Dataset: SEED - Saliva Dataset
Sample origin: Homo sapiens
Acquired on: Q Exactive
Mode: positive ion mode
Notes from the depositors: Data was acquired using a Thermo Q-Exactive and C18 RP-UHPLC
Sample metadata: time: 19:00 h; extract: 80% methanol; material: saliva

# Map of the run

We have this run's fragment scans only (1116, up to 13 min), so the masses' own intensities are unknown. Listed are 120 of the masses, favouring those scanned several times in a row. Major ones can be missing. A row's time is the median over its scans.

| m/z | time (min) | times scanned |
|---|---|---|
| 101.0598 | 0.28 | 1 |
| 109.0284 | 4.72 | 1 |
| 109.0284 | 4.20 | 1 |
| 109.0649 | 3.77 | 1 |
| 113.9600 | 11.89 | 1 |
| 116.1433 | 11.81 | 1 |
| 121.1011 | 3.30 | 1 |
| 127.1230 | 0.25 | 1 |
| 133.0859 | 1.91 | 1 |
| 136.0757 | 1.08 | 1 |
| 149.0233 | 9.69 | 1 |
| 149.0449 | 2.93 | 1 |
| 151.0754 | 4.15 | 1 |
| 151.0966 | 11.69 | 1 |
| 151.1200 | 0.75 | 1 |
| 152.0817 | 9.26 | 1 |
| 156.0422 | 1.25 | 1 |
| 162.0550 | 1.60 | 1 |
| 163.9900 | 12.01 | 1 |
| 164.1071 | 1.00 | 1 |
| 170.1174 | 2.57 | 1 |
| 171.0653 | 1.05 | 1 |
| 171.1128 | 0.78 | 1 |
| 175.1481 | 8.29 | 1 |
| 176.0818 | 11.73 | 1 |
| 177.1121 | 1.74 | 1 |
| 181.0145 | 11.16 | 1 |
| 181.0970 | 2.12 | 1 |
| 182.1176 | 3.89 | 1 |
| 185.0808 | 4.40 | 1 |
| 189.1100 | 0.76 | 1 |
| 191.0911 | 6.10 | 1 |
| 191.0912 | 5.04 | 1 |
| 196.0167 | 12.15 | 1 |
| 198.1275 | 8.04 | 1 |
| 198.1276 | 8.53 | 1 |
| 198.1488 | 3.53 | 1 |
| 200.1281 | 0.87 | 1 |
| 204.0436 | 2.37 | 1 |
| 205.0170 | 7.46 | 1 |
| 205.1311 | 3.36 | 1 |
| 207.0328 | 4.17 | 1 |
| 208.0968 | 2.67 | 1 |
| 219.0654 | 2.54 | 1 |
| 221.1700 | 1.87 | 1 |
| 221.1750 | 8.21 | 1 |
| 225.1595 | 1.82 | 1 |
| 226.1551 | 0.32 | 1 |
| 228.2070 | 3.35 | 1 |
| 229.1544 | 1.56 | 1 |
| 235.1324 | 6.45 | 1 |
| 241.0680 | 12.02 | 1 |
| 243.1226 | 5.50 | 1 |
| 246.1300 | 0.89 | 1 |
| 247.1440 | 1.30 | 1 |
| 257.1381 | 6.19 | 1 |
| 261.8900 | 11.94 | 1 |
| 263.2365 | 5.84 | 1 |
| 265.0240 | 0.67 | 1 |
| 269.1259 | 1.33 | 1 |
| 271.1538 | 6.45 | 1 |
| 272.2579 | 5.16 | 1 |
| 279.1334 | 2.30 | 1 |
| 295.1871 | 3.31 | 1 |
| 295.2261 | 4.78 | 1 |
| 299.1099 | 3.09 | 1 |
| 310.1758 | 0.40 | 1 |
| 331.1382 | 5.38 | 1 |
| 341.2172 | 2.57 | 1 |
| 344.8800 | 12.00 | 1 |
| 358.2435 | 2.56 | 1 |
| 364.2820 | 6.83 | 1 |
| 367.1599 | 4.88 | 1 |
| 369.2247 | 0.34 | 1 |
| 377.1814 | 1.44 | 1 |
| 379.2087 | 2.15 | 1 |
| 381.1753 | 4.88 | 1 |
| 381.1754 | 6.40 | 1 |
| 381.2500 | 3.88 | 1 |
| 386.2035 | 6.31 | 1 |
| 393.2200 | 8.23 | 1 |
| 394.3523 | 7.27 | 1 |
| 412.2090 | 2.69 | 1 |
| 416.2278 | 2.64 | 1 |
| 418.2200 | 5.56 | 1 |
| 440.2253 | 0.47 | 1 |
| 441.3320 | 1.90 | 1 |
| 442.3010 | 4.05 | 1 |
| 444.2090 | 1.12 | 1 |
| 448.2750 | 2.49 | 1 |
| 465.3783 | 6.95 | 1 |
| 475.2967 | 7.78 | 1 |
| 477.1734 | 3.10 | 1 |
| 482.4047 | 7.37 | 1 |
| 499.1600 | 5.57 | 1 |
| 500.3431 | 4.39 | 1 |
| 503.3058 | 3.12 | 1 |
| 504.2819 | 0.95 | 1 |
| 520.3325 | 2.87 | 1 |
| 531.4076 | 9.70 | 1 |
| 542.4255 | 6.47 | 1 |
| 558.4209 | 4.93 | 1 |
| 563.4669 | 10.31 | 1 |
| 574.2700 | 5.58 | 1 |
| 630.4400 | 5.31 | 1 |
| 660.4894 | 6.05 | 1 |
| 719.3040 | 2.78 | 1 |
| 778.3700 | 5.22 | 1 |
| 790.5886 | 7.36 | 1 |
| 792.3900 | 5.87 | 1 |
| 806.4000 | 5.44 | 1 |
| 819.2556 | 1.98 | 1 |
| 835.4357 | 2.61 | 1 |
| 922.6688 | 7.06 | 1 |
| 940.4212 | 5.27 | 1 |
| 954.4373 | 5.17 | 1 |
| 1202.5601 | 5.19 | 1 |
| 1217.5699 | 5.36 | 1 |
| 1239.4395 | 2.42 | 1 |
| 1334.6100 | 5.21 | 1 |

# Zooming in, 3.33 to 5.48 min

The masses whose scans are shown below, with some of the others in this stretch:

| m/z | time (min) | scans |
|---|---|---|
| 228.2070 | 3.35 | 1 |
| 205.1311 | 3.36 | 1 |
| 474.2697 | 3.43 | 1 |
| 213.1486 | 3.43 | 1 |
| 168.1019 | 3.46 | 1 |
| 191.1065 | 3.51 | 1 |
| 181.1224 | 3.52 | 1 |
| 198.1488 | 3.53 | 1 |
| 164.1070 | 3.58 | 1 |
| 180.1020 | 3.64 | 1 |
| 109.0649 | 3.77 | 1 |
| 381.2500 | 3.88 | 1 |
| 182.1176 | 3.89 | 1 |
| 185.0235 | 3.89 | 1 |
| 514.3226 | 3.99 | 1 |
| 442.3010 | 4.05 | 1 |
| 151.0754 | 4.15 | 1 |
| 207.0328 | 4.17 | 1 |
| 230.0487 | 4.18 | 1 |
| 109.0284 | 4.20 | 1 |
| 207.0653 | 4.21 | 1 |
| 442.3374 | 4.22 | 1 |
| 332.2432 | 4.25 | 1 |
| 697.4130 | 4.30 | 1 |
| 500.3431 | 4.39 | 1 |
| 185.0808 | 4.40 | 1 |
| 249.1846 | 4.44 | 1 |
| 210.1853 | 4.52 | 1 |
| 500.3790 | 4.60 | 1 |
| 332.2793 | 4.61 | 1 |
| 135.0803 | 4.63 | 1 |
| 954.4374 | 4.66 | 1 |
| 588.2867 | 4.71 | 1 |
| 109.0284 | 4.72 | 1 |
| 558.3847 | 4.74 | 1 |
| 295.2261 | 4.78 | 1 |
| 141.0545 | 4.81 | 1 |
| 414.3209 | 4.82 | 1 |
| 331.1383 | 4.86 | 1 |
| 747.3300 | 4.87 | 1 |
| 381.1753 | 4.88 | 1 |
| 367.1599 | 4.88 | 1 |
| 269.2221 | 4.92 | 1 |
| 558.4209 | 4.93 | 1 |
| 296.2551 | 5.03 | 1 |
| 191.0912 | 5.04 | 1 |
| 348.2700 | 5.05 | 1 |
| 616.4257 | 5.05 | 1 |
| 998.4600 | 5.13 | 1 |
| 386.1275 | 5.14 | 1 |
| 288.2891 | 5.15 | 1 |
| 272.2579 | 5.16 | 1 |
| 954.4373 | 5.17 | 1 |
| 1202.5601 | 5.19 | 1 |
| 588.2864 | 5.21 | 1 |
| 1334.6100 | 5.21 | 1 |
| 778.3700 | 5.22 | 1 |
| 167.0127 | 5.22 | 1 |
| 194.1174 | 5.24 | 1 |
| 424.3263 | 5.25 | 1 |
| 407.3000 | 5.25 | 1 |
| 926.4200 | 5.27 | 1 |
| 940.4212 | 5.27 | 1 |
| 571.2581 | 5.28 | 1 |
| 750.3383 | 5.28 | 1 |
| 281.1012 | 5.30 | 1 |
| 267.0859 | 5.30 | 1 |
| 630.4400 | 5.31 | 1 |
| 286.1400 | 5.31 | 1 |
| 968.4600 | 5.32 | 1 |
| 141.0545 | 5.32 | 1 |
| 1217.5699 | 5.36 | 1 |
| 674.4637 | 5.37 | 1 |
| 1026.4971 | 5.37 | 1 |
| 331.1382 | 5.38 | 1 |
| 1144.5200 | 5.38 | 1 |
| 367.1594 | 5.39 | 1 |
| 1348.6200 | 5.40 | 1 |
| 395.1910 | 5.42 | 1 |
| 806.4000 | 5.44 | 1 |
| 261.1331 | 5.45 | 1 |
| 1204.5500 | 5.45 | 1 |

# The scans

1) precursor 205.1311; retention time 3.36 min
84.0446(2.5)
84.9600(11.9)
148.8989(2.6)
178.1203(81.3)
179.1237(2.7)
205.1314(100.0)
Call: The ion is C10H18N2NaO+. Confidence 0.95.
Peak formulas, by exact mass:
  178.1203 = C9H17NNaO+ (loss of HCN)
  205.1314 = C10H18N2NaO+ (precursor)

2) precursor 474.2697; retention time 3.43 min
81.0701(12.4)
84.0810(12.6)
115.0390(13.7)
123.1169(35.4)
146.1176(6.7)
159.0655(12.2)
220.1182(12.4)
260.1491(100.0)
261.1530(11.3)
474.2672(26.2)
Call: C23H40NO9+; most likely C23H39NO9 as [M+H]+. No structure assigned. Confidence 0.93. Class: Carboxylic acids and derivatives.
Peak formulas, by exact mass:
  81.0701 = C6H9+
  84.0810 = C5H10N+
  115.0390 = C5H7O3+
  123.1169 = C9H15+
  146.1176 = C7H16NO2+
  159.0655 = C7H11O4+
  220.1182 = C9H18NO5+
  260.1491 = C12H22NO5+
  474.2672 = C23H40NO9+ (precursor)
Ranked candidates for C23H39NO9 [M+H]+:
  COC(=O)CCC(=O)OCCOCCN1C(C)(C)CC(OC(=O)CCC(=O)OC)CC1(C)C (in silico) 0.22
  none of these 0.78

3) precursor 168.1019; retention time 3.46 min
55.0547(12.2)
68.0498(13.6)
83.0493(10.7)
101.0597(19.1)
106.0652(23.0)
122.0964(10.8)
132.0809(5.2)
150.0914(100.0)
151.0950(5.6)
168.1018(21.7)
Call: C9H14NO2+; most likely C9H13NO2 as [M+H]+. No structure assigned. Confidence 0.99.
Peak formulas, by exact mass:
  55.0547 = C4H7+
  68.0498 = C4H6N+
  83.0493 = C5H7O+ (loss of C4H7NO)
  101.0597 = C5H9O2+ (loss of C4H5N)
  106.0652 = C7H8N+ (loss of C2H6O2)
  122.0964 = C8H12N+ (loss of CH2O2)
  132.0809 = C9H10N+ (loss of 2 H2O)
  150.0914 = C9H12NO+ (loss of H2O)
  168.1018 = C9H14NO2+ (precursor)
Ranked candidates for C9H13NO2 [M+H]+:
  5-pyrrol-1-ylpentanoic acid, O=C(O)CCCCn1cccc1 0.45
  3-methyl-4-(1H-pyrrol-2-yl)butanoic acid, CC(CC(=O)O)Cc1ccc[nH]1 0.07
  3-methyl-4-(1H-pyrrol-3-yl)butanoic acid, CC(CC(=O)O)Cc1cc[nH]c1 0.05
  3-methyl-4-pyrrol-1-ylbutanoic acid, CC(CC(=O)O)Cn1cccc1 0.04
  none of these 0.39

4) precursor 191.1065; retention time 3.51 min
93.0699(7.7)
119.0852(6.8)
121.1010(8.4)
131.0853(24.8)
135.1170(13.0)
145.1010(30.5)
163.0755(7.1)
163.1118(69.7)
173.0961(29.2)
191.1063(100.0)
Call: The ion is C12H15O2+. Confidence 1.00.
Peak formulas, by exact mass:
  93.0699 = C7H9+ (loss of C5H6O2)
  119.0852 = C9H11+ (loss of C3H4O2)
  121.1010 = C9H13+ (loss of C3H2O2)
  131.0853 = C10H11+ (loss of C2H4O2)
  135.1170 = C10H15+ (loss of C2O2)
  145.1010 = C11H13+ (loss of CH2O2)
  163.0755 = C10H11O2+ (loss of C2H4)
  163.1118 = C11H15O+ (loss of CO)
  173.0961 = C12H13O+ (loss of H2O)
  191.1063 = C12H15O2+ (precursor)

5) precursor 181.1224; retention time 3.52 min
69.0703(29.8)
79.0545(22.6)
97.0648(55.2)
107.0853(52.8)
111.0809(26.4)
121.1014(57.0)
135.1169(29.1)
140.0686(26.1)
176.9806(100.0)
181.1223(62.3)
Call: The ion is C11H17O2+. Confidence 1.00.
Peak formulas, by exact mass:
  69.0703 = C5H9+
  79.0545 = C6H7+
  97.0648 = C6H9O+ (loss of C5H8O)
  107.0853 = C8H11+ (loss of C3H6O2)
  111.0809 = C7H11O+ (loss of C4H6O)
  121.1014 = C9H13+ (loss of C2H4O2)
  135.1169 = C10H15+ (loss of CH2O2)
  181.1223 = C11H17O2+ (precursor)

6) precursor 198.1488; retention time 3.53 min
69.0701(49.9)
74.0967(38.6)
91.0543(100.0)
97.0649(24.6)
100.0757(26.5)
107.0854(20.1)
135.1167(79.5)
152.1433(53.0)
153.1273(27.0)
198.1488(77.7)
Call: The ion is C11H20NO2+. Confidence 0.96.
Peak formulas, by exact mass:
  69.0701 = C5H9+
  74.0967 = C4H12N+
  91.0543 = C7H7+
  97.0649 = C6H9O+
  100.0757 = C5H10NO+ (loss of C6H10O)
  107.0854 = C8H11+ (loss of C3H9NO2)
  135.1167 = C10H15+ (loss of CH5NO2)
  152.1433 = C10H18N+ (loss of CH2O2)
  153.1273 = C10H17O+ (loss of CH3NO)
  198.1488 = C11H20NO2+ (precursor)

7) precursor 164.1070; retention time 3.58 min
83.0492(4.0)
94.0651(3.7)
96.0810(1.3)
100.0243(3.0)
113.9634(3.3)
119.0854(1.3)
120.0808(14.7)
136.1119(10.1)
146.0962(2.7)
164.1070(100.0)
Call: The ion is C10H14NO+. Confidence 0.99.
Peak formulas, by exact mass:
  83.0492 = C5H7O+ (loss of C5H7N)
  94.0651 = C6H8N+ (loss of C4H6O)
  96.0810 = C6H10N+ (loss of C4H4O)
  119.0854 = C9H11+ (loss of CH3NO)
  120.0808 = C8H10N+ (loss of C2H4O)
  136.1119 = C9H14N+ (loss of CO)
  146.0962 = C10H12N+ (loss of H2O)
  164.1070 = C10H14NO+ (precursor)

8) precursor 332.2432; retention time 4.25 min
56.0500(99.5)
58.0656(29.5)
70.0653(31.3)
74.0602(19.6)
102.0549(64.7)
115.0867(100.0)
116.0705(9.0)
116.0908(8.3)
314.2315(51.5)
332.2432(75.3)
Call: C17H34NO5+; most likely C17H33NO5 as [M+H]+. No structure assigned. Confidence 0.91. Class: Carboxylic acids and derivatives.
Peak formulas, by exact mass:
  56.0500 = C3H6N+
  58.0656 = C3H8N+
  70.0653 = C4H8N+
  74.0602 = C3H8NO+
  102.0549 = C4H8NO2+
  116.0705 = C5H10NO2+
  314.2315 = C17H32NO4+ (loss of H2O)
  332.2432 = C17H34NO5+ (precursor)

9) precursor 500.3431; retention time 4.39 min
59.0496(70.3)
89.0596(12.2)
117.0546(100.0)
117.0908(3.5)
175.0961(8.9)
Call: C23H50NO10+; most likely C23H46O10 as [M+NH4]+. No structure assigned. Confidence 0.83.
Peak formulas, by exact mass:
  59.0496 = C3H7O+
  89.0596 = C4H9O2+
  117.0546 = C5H9O3+
  175.0961 = C8H15O4+
Ranked candidates for C23H46O10 [M+NH4]+:
  CC(O)COC(C)COC(C)COC(C)COC(C)COC(C)COC(C)COCC(=O)O (in silico) 0.14
  CC(CO)OCC(C)OCC(C)OCC(C)OCC(C)OCC(C)OCC(C)OCC(=O)O (in silico) 0.04
  none of these 0.82

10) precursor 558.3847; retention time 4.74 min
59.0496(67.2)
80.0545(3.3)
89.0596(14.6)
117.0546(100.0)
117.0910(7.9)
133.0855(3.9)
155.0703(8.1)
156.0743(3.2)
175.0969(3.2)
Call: C26H56NO11+; most likely C26H52O11 as [M+NH4]+. No structure assigned. Confidence 0.82.
Peak formulas, by exact mass:
  59.0496 = C3H7O+
  89.0596 = C4H9O2+
  117.0546 = C5H9O3+
  117.0910 = C6H13O2+
  155.0703 = C8H11O3+
Ranked candidates for C26H52O11 [M+NH4]+:
  CC(O)COC(C)COC(C)COC(C)COC(C)COC(C)COC(C)COC(C)COCC(=O)O (in silico) 0.11
  CC(CO)OCC(C)OCC(C)OCC(C)OCC(C)OCC(C)OCC(C)OCC(C)OCC(=O)O (in silico) 0.03
  none of these 0.86

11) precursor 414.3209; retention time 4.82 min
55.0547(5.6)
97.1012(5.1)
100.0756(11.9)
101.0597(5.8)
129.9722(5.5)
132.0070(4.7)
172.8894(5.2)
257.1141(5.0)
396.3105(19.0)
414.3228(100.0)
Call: Best ion formula, uncertain: C23H44NO5+. Confidence 0.88.
Peak formulas, by exact mass:
  55.0547 = C4H7+
  97.1012 = C7H13+
  100.0756 = C5H10NO+
  101.0597 = C5H9O2+
  396.3105 = C23H42NO4+ (loss of H2O)
  414.3228 = C23H44NO5+ (precursor)

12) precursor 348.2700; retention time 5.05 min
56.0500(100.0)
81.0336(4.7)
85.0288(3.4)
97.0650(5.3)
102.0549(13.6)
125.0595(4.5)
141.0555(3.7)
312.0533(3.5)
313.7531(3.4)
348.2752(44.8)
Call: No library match. Formula: undetermined. Low-mass fragments fit 102.0549 C4H8NO2+, 97.0650 C6H9O+, 56.0500 C3H6N+.

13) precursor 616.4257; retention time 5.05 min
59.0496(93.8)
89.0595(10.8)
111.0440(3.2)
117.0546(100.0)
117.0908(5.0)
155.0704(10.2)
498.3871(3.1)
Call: C29H62NO12+; most likely C29H58O12 as [M+NH4]+. No structure assigned. Confidence 0.79.
Peak formulas, by exact mass:
  59.0496 = C3H7O+
  89.0595 = C4H9O2+
  117.0546 = C5H9O3+
  117.0908 = C6H13O2+
  155.0704 = C8H11O3+
Ranked candidates for C29H58O12 [M+NH4]+:
  CC(O)COC(C)COC(C)COC(C)COC(C)COC(C)COC(C)COC(C)COC(C)COCC(=O)O (in silico) 0.14
  CC(CO)OCC(C)OCC(C)OCC(C)OCC(C)OCC(C)OCC(C)OCC(C)OCC(C)OCC(=O)O (in silico) 0.04
  none of these 0.82

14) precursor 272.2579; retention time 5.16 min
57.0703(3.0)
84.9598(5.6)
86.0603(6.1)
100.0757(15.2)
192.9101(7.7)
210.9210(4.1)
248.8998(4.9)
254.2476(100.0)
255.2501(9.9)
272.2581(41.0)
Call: C16H34NO2+; most likely C16H33NO2 as [M+H]+. No structure assigned. Confidence 0.80.
Peak formulas, by exact mass:
  86.0603 = C4H8NO+
  100.0757 = C5H10NO+
  254.2476 = C16H32NO+ (loss of H2O)
  272.2581 = C16H34NO2+ (precursor)
Ranked candidates for C16H33NO2 [M+H]+:
  CCCCCCCCCCCCN1CCOC(O)C1 (in silico) 0.11
  none of these 0.89

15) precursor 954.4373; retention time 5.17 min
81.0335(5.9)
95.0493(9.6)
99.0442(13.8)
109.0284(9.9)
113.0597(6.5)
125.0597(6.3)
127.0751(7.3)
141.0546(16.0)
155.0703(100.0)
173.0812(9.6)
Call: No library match. Formula: undetermined. Low-mass fragments fit 173.0812 C8H13O4+, 155.0703 C8H11O3+, 141.0546 C7H9O3+, 127.0751 C7H11O2+, 125.0597 C7H9O2+, 113.0597 C6H9O2+, 109.0284 C6H5O2+, 99.0442 C5H7O2+, 95.0493 C6H7O+, 81.0335 C5H5O+.

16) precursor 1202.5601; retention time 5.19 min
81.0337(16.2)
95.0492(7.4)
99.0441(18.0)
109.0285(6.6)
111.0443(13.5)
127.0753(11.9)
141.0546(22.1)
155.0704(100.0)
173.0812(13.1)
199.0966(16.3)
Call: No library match. Formula: undetermined. Low-mass fragments fit 155.0704 C8H11O3+, 141.0546 C7H9O3+, 127.0753 C7H11O2+, 111.0443 C6H7O2+, 109.0285 C6H5O2+, 99.0441 C5H7O2+, 95.0492 C6H7O+, 81.0337 C5H5O+.

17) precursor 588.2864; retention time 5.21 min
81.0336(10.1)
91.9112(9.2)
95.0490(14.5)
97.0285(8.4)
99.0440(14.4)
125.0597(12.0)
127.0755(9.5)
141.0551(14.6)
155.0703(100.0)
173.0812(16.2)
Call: Best ion formula, uncertain: C24H46NO15+. Confidence 0.67.
Peak formulas, by exact mass:
  81.0336 = C5H5O+
  95.0490 = C6H7O+
  97.0285 = C5H5O2+
  99.0440 = C5H7O2+
  125.0597 = C7H9O2+
  127.0755 = C7H11O2+
  141.0551 = C7H9O3+
  155.0703 = C8H11O3+
  173.0812 = C8H13O4+

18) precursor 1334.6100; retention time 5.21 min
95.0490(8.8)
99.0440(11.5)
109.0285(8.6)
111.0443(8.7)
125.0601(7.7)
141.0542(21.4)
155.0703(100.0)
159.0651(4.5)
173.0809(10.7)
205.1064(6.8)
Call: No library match. Formula: undetermined. Low-mass fragments fit 173.0809 C8H13O4+, 155.0703 C8H11O3+, 125.0601 C7H9O2+, 111.0443 C6H7O2+, 109.0285 C6H5O2+, 99.0440 C5H7O2+, 95.0490 C6H7O+.

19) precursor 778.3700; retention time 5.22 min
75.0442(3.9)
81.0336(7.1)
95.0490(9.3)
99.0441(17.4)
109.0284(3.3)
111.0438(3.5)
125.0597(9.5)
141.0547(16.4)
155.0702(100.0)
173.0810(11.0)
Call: Best ion formula, uncertain: C32H60NO20+. Confidence 0.66.
Peak formulas, by exact mass:
  81.0336 = C5H5O+
  95.0490 = C6H7O+
  99.0441 = C5H7O2+
  125.0597 = C7H9O2+
  141.0547 = C7H9O3+
  155.0702 = C8H11O3+
  173.0810 = C8H13O4+

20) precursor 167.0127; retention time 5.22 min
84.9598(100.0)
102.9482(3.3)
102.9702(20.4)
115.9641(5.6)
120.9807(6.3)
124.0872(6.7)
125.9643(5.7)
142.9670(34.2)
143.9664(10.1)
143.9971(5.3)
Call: Likely inorganic or metal-containing ion. Confidence 0.80.

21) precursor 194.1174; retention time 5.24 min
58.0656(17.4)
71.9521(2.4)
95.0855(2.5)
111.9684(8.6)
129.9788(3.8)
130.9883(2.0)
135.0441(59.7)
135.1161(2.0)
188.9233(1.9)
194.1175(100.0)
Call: [M]+ of C11H16NO2; best candidate, uncertain: (4-carboxyphenyl)methyl-trimethylazanium, C[N+](C)(C)Cc1ccc(C(=O)O)cc1. Confidence 0.56.
Peak formulas, by exact mass:
  58.0656 = C3H8N+
  95.0855 = C7H11+ (loss of C4H5NO2)
  135.0441 = C8H7O2+ (loss of C3H9N)
  194.1175 = C11H16NO2+ (precursor)
Ranked candidates for C11H16NO2 [M]+:
  (4-carboxyphenyl)methyl-trimethylazanium, C[N+](C)(C)Cc1ccc(C(=O)O)cc1 0.56
  (3-carboxyphenyl)methyl-trimethylazanium, C[N+](C)(C)Cc1cccc(C(=O)O)c1 0.06
  none of these 0.38

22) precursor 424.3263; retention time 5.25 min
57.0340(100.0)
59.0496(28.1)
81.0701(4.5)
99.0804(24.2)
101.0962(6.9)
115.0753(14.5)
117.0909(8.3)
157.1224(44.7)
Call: [M+NH4]+ of C21H42O7; best candidate, uncertain: C=CCOCC(C)OCC(C)OCC(C)OCC(C)OCC(C)OCC(C)O. Confidence 0.61. Class: Organooxygen compounds.
Peak formulas, by exact mass:
  57.0340 = C3H5O+
  59.0496 = C3H7O+
  81.0701 = C6H9+
  99.0804 = C6H11O+
  101.0962 = C6H13O+
  115.0753 = C6H11O2+
  117.0909 = C6H13O2+
  157.1224 = C9H17O2+
Ranked candidates for C21H42O7 [M+NH4]+:
  C=CCOCC(C)OCC(C)OCC(C)OCC(C)OCC(C)OCC(C)O 0.61
  C=CCOC(C)COC(C)COC(C)COC(C)COC(C)COC(C)CO (in silico) 0.03
  none of these 0.36

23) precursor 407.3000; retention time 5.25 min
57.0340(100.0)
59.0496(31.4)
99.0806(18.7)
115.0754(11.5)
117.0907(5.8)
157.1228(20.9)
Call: Appears at about the same time as scan 22, and together they fit one molecule, C21H42O7, as [M+NH4]+ there and [M+H]+ here. [M+H]+ of C21H42O7; best candidate, uncertain: C=CCOCC(C)OCC(C)OCC(C)OCC(C)OCC(C)OCC(C)O. Confidence 0.54. Class: Organooxygen compounds.
Peak formulas, by exact mass:
  57.0340 = C3H5O+
  59.0496 = C3H7O+
  99.0806 = C6H11O+
  115.0754 = C6H11O2+
  117.0907 = C6H13O2+
  157.1228 = C9H17O2+
Ranked candidates for C21H42O7 [M+H]+:
  C=CCOCC(C)OCC(C)OCC(C)OCC(C)OCC(C)OCC(C)O 0.54
  none of these 0.46

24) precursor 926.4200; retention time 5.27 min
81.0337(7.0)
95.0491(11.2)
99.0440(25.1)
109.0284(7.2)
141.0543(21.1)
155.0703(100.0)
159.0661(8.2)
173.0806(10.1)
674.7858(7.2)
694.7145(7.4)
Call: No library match. Formula: undetermined. Low-mass fragments fit 155.0703 C8H11O3+, 141.0543 C7H9O3+, 109.0284 C6H5O2+, 99.0440 C5H7O2+, 95.0491 C6H7O+, 81.0337 C5H5O+.

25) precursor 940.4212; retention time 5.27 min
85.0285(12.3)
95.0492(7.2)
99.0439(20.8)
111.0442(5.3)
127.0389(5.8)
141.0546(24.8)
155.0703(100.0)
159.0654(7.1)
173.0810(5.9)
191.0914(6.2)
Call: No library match. Formula: undetermined. Low-mass fragments fit 173.0810 C8H13O4+, 159.0654 C7H11O4+, 155.0703 C8H11O3+, 141.0546 C7H9O3+, 127.0389 C6H7O3+, 111.0442 C6H7O2+, 99.0439 C5H7O2+, 95.0492 C6H7O+, 85.0285 C4H5O2+.

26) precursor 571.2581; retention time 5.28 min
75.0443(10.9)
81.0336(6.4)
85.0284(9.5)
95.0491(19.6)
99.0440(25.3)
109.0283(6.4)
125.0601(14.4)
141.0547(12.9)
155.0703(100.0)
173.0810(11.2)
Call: C24H43O15+; most likely C24H42O15 as [M+H]+. No structure assigned. Confidence 0.76.
Peak formulas, by exact mass:
  75.0443 = C3H7O2+
  81.0336 = C5H5O+
  85.0284 = C4H5O2+
  95.0491 = C6H7O+
  99.0440 = C5H7O2+
  109.0283 = C6H5O2+
  125.0601 = C7H9O2+
  141.0547 = C7H9O3+
  155.0703 = C8H11O3+
  173.0810 = C8H13O4+
Ranked candidates for C24H44O16 [M+H-H2O]+:
  COCC1OC(OC2C(COC)OC(OC3C(COC)OC(O)C(OC)C3O)C(OC)C2O)C(OC)C(O)C1O 0.14
  COCC1OC(OC2C(COC)OC(OC3C(COC)OC(O)C(O)C3OC)C(O)C2OC)C(O)C(OC)C1O 0.06
  COC1C(O)OC(CO)C(OC2OC(CO)C(OC3OC(CO)C(O)C(OC)C3OC)C(OC)C2OC)C1OC 0.04
  none of these 0.76

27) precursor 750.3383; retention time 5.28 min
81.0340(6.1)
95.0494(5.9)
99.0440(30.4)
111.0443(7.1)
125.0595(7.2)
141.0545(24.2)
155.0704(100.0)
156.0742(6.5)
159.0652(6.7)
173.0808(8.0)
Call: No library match. Formula: undetermined. Low-mass fragments fit 159.0652 C7H11O4+, 155.0704 C8H11O3+, 141.0545 C7H9O3+, 125.0595 C7H9O2+, 111.0443 C6H7O2+, 99.0440 C5H7O2+, 95.0494 C6H7O+, 81.0340 C5H5O+.

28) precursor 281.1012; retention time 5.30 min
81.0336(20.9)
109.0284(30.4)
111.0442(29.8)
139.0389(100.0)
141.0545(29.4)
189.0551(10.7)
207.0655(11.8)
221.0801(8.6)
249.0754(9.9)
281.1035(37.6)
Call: Best ion formula, uncertain: C14H17O6+. Confidence 0.56.
Peak formulas, by exact mass:
  81.0336 = C5H5O+
  109.0284 = C6H5O2+
  111.0442 = C6H7O2+
  139.0389 = C7H7O3+
  141.0545 = C7H9O3+
  189.0551 = C11H9O3+ (loss of C3H8O3)
  207.0655 = C11H11O4+ (loss of C3H6O2)
  221.0801 = C12H13O4+ (loss of C2H4O2)
  249.0754 = C13H13O5+ (loss of CH4O)
  281.1035 = C14H17O6+ (precursor)

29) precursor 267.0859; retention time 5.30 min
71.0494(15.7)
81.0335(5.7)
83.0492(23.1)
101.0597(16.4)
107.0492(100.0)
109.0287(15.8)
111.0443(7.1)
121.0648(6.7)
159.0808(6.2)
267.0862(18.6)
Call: C13H15O6+; most likely C13H14O6 as [M+H]+. No structure assigned. Confidence 0.78.
Peak formulas, by exact mass:
  71.0494 = C4H7O+
  81.0335 = C5H5O+
  83.0492 = C5H7O+
  101.0597 = C5H9O2+
  107.0492 = C7H7O+
  109.0287 = C6H5O2+
  111.0443 = C6H7O2+
  121.0648 = C8H9O+
  159.0808 = C11H11O+
  267.0862 = C13H15O6+ (precursor)
Ranked candidates for C13H14O6 [M+H]+:
  COC(OCc1ccc(C=O)o1)c1ccc(CO)o1 0.12
  none of these 0.88

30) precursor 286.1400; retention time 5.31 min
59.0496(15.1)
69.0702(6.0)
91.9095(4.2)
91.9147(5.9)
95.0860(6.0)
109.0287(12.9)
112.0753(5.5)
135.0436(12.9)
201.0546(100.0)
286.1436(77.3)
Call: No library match. Formula candidates: C12H20N3O5+, score 0.19. Low-mass fragments fit 112.0753 C6H10NO+, 109.0287 C6H5O2+, 95.0860 C7H11+, 69.0702 C5H9+, 59.0496 C3H7O+.

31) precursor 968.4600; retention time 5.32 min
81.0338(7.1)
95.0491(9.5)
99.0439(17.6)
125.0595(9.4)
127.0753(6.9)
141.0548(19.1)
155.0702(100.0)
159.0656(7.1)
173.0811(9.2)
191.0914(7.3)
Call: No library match. Formula: undetermined. Low-mass fragments fit 173.0811 C8H13O4+, 159.0656 C7H11O4+, 155.0702 C8H11O3+, 141.0548 C7H9O3+, 127.0753 C7H11O2+, 125.0595 C7H9O2+, 99.0439 C5H7O2+, 95.0491 C6H7O+, 81.0338 C5H5O+.

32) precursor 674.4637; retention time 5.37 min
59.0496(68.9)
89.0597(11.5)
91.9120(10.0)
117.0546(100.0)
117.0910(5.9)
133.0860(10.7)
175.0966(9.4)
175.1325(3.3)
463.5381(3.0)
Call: Best ion formula, uncertain: C39H64NO8+. This spectrum alone may not be enough to confirm it. Confidence 0.74.
Peak formulas, by exact mass:
  59.0496 = C3H7O+
  117.0546 = C5H9O3+
  117.0910 = C6H13O2+
  175.0966 = C8H15O4+
Ranked candidates for C39H60O8 [M+NH4]+:
  CC(C)(C)c1cc(CCC(=O)OCC(CO)(CO)COC(=O)CCc2cc(C(C)(C)C)c(O)c(C(C)(C)C)c2)cc(C(C)(C)C)c1O 0.47
  none of these 0.53

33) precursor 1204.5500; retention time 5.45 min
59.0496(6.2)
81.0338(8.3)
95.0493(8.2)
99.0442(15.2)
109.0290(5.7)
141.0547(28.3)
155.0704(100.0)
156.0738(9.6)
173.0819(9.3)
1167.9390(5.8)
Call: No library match. Formula: undetermined. Low-mass fragments fit 155.0704 C8H11O3+, 141.0547 C7H9O3+, 109.0290 C6H5O2+, 99.0442 C5H7O2+, 95.0493 C6H7O+, 81.0338 C5H5O+, 59.0496 C3H7O+.

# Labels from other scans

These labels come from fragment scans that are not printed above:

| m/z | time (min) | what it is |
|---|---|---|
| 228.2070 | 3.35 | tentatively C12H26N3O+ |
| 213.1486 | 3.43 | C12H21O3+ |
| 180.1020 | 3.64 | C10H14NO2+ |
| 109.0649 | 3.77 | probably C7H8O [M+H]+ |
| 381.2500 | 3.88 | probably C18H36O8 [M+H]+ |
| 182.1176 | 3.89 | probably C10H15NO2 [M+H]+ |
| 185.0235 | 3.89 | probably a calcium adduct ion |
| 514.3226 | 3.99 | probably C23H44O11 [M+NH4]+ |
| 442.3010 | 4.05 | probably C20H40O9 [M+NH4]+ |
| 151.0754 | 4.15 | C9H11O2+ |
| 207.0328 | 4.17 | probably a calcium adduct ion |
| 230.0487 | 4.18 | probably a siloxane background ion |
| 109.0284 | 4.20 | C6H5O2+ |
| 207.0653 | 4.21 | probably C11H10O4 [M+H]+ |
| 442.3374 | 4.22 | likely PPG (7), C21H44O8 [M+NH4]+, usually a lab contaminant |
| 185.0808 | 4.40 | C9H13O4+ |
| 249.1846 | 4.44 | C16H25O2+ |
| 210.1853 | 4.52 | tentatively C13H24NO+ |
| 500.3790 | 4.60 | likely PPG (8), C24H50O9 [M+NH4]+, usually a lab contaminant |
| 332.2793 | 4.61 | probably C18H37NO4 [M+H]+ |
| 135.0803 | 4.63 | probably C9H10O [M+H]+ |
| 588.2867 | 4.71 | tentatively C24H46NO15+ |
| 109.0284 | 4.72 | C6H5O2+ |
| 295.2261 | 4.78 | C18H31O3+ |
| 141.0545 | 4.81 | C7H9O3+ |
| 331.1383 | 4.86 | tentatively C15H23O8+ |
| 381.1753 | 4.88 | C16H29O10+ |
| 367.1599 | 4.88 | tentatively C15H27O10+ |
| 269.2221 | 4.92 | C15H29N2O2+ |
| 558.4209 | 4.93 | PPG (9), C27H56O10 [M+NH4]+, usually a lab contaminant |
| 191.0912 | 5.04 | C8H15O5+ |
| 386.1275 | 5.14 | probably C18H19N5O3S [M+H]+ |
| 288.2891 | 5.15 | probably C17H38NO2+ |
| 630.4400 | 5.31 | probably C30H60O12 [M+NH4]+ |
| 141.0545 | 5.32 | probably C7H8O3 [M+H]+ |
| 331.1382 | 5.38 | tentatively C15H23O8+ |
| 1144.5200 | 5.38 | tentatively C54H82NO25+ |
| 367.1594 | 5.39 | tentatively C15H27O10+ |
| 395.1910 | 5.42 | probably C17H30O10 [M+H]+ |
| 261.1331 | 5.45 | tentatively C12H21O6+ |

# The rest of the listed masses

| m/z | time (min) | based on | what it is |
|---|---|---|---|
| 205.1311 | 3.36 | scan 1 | C10H18N2NaO+ |
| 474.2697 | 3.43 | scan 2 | probably C23H39NO9 [M+H]+ |
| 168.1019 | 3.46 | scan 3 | probably C9H13NO2 [M+H]+ |
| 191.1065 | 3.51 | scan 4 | C12H15O2+ |
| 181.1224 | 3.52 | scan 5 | C11H17O2+ |
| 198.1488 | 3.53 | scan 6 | C11H20NO2+ |
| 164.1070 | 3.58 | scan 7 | C10H14NO+ |
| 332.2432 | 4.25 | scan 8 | probably C17H33NO5 [M+H]+ |
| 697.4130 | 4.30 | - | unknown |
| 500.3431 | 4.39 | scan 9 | probably C23H46O10 [M+NH4]+ |
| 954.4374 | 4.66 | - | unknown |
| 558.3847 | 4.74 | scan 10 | probably C26H52O11 [M+NH4]+ |
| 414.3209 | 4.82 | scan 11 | tentatively C23H44NO5+ |
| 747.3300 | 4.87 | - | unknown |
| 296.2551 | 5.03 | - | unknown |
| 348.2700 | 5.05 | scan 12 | unknown |
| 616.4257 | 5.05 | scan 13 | probably C29H58O12 [M+NH4]+ |
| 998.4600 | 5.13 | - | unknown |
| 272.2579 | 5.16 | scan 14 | probably C16H33NO2 [M+H]+ |
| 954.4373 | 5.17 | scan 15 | unknown |
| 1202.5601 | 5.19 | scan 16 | unknown |
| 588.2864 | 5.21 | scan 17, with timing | probably [M+NH4]+ of the molecule that gives 571.2581 (C24H42O15) |
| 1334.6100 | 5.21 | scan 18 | unknown |
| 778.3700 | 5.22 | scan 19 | tentatively C32H60NO20+ |
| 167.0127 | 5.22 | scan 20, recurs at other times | probably an inorganic or metal-containing ion (perhaps background, or a peak's tail) |
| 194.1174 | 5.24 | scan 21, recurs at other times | tentatively (4-carboxyphenyl)methyl-trimethylazanium, C11H16NO2 [M]+, usually a lab contaminant (perhaps background, or a peak's tail) |
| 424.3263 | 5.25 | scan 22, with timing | probably [M+NH4]+ of the molecule that gives 407.3000 (tentatively C=CCOCC(C)OCC(C)OCC(C)OCC(C)OCC(C)OCC(C)O), usually a lab contaminant |
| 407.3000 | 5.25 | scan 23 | tentatively C=CCOCC(C)OCC(C)OCC(C)OCC(C)OCC(C)OCC(C)O, C21H42O7 [M+H]+, usually a lab contaminant |
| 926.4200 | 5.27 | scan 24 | unknown |
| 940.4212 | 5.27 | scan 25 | unknown |
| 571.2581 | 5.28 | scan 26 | probably C24H42O15 [M+H]+ |
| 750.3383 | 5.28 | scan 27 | unknown |
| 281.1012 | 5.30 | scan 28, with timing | probably [2M+H]+ of the molecule that gives 141.0545 (C7H8O3) |
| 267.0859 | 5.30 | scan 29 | probably C13H14O6 [M+H]+ |
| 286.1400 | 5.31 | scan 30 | unknown |
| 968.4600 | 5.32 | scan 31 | unknown |
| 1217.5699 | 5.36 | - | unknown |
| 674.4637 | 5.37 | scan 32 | tentatively C39H64NO8+ |
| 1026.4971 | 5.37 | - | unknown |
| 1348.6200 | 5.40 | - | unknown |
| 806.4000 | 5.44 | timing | probably [2M+NH4]+ of the molecule that gives 395.1910 (C17H30O10) |
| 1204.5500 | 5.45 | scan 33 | unknown |

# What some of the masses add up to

- At 5.25 min, 2 masses probably come from one molecule, tentatively C=CCOCC(C)OCC(C)OCC(C)OCC(C)OCC(C)OCC(C)O (C21H42O7), usually a lab contaminant: 407.3000 [M+H]+ and 424.3263 [M+NH4]+.
- At 5.28 min, 2 masses probably come from one molecule, C24H42O15: 571.2581 [M+H]+ and 588.2864 [M+NH4]+.
- At 5.32 min, 2 masses probably come from one molecule, C7H8O3: 141.0545 [M+H]+ and 281.1012 [2M+H]+.
- At 5.42 min, 2 masses probably come from one molecule, C17H30O10: 395.1910 [M+H]+ and 806.4000 [2M+NH4]+.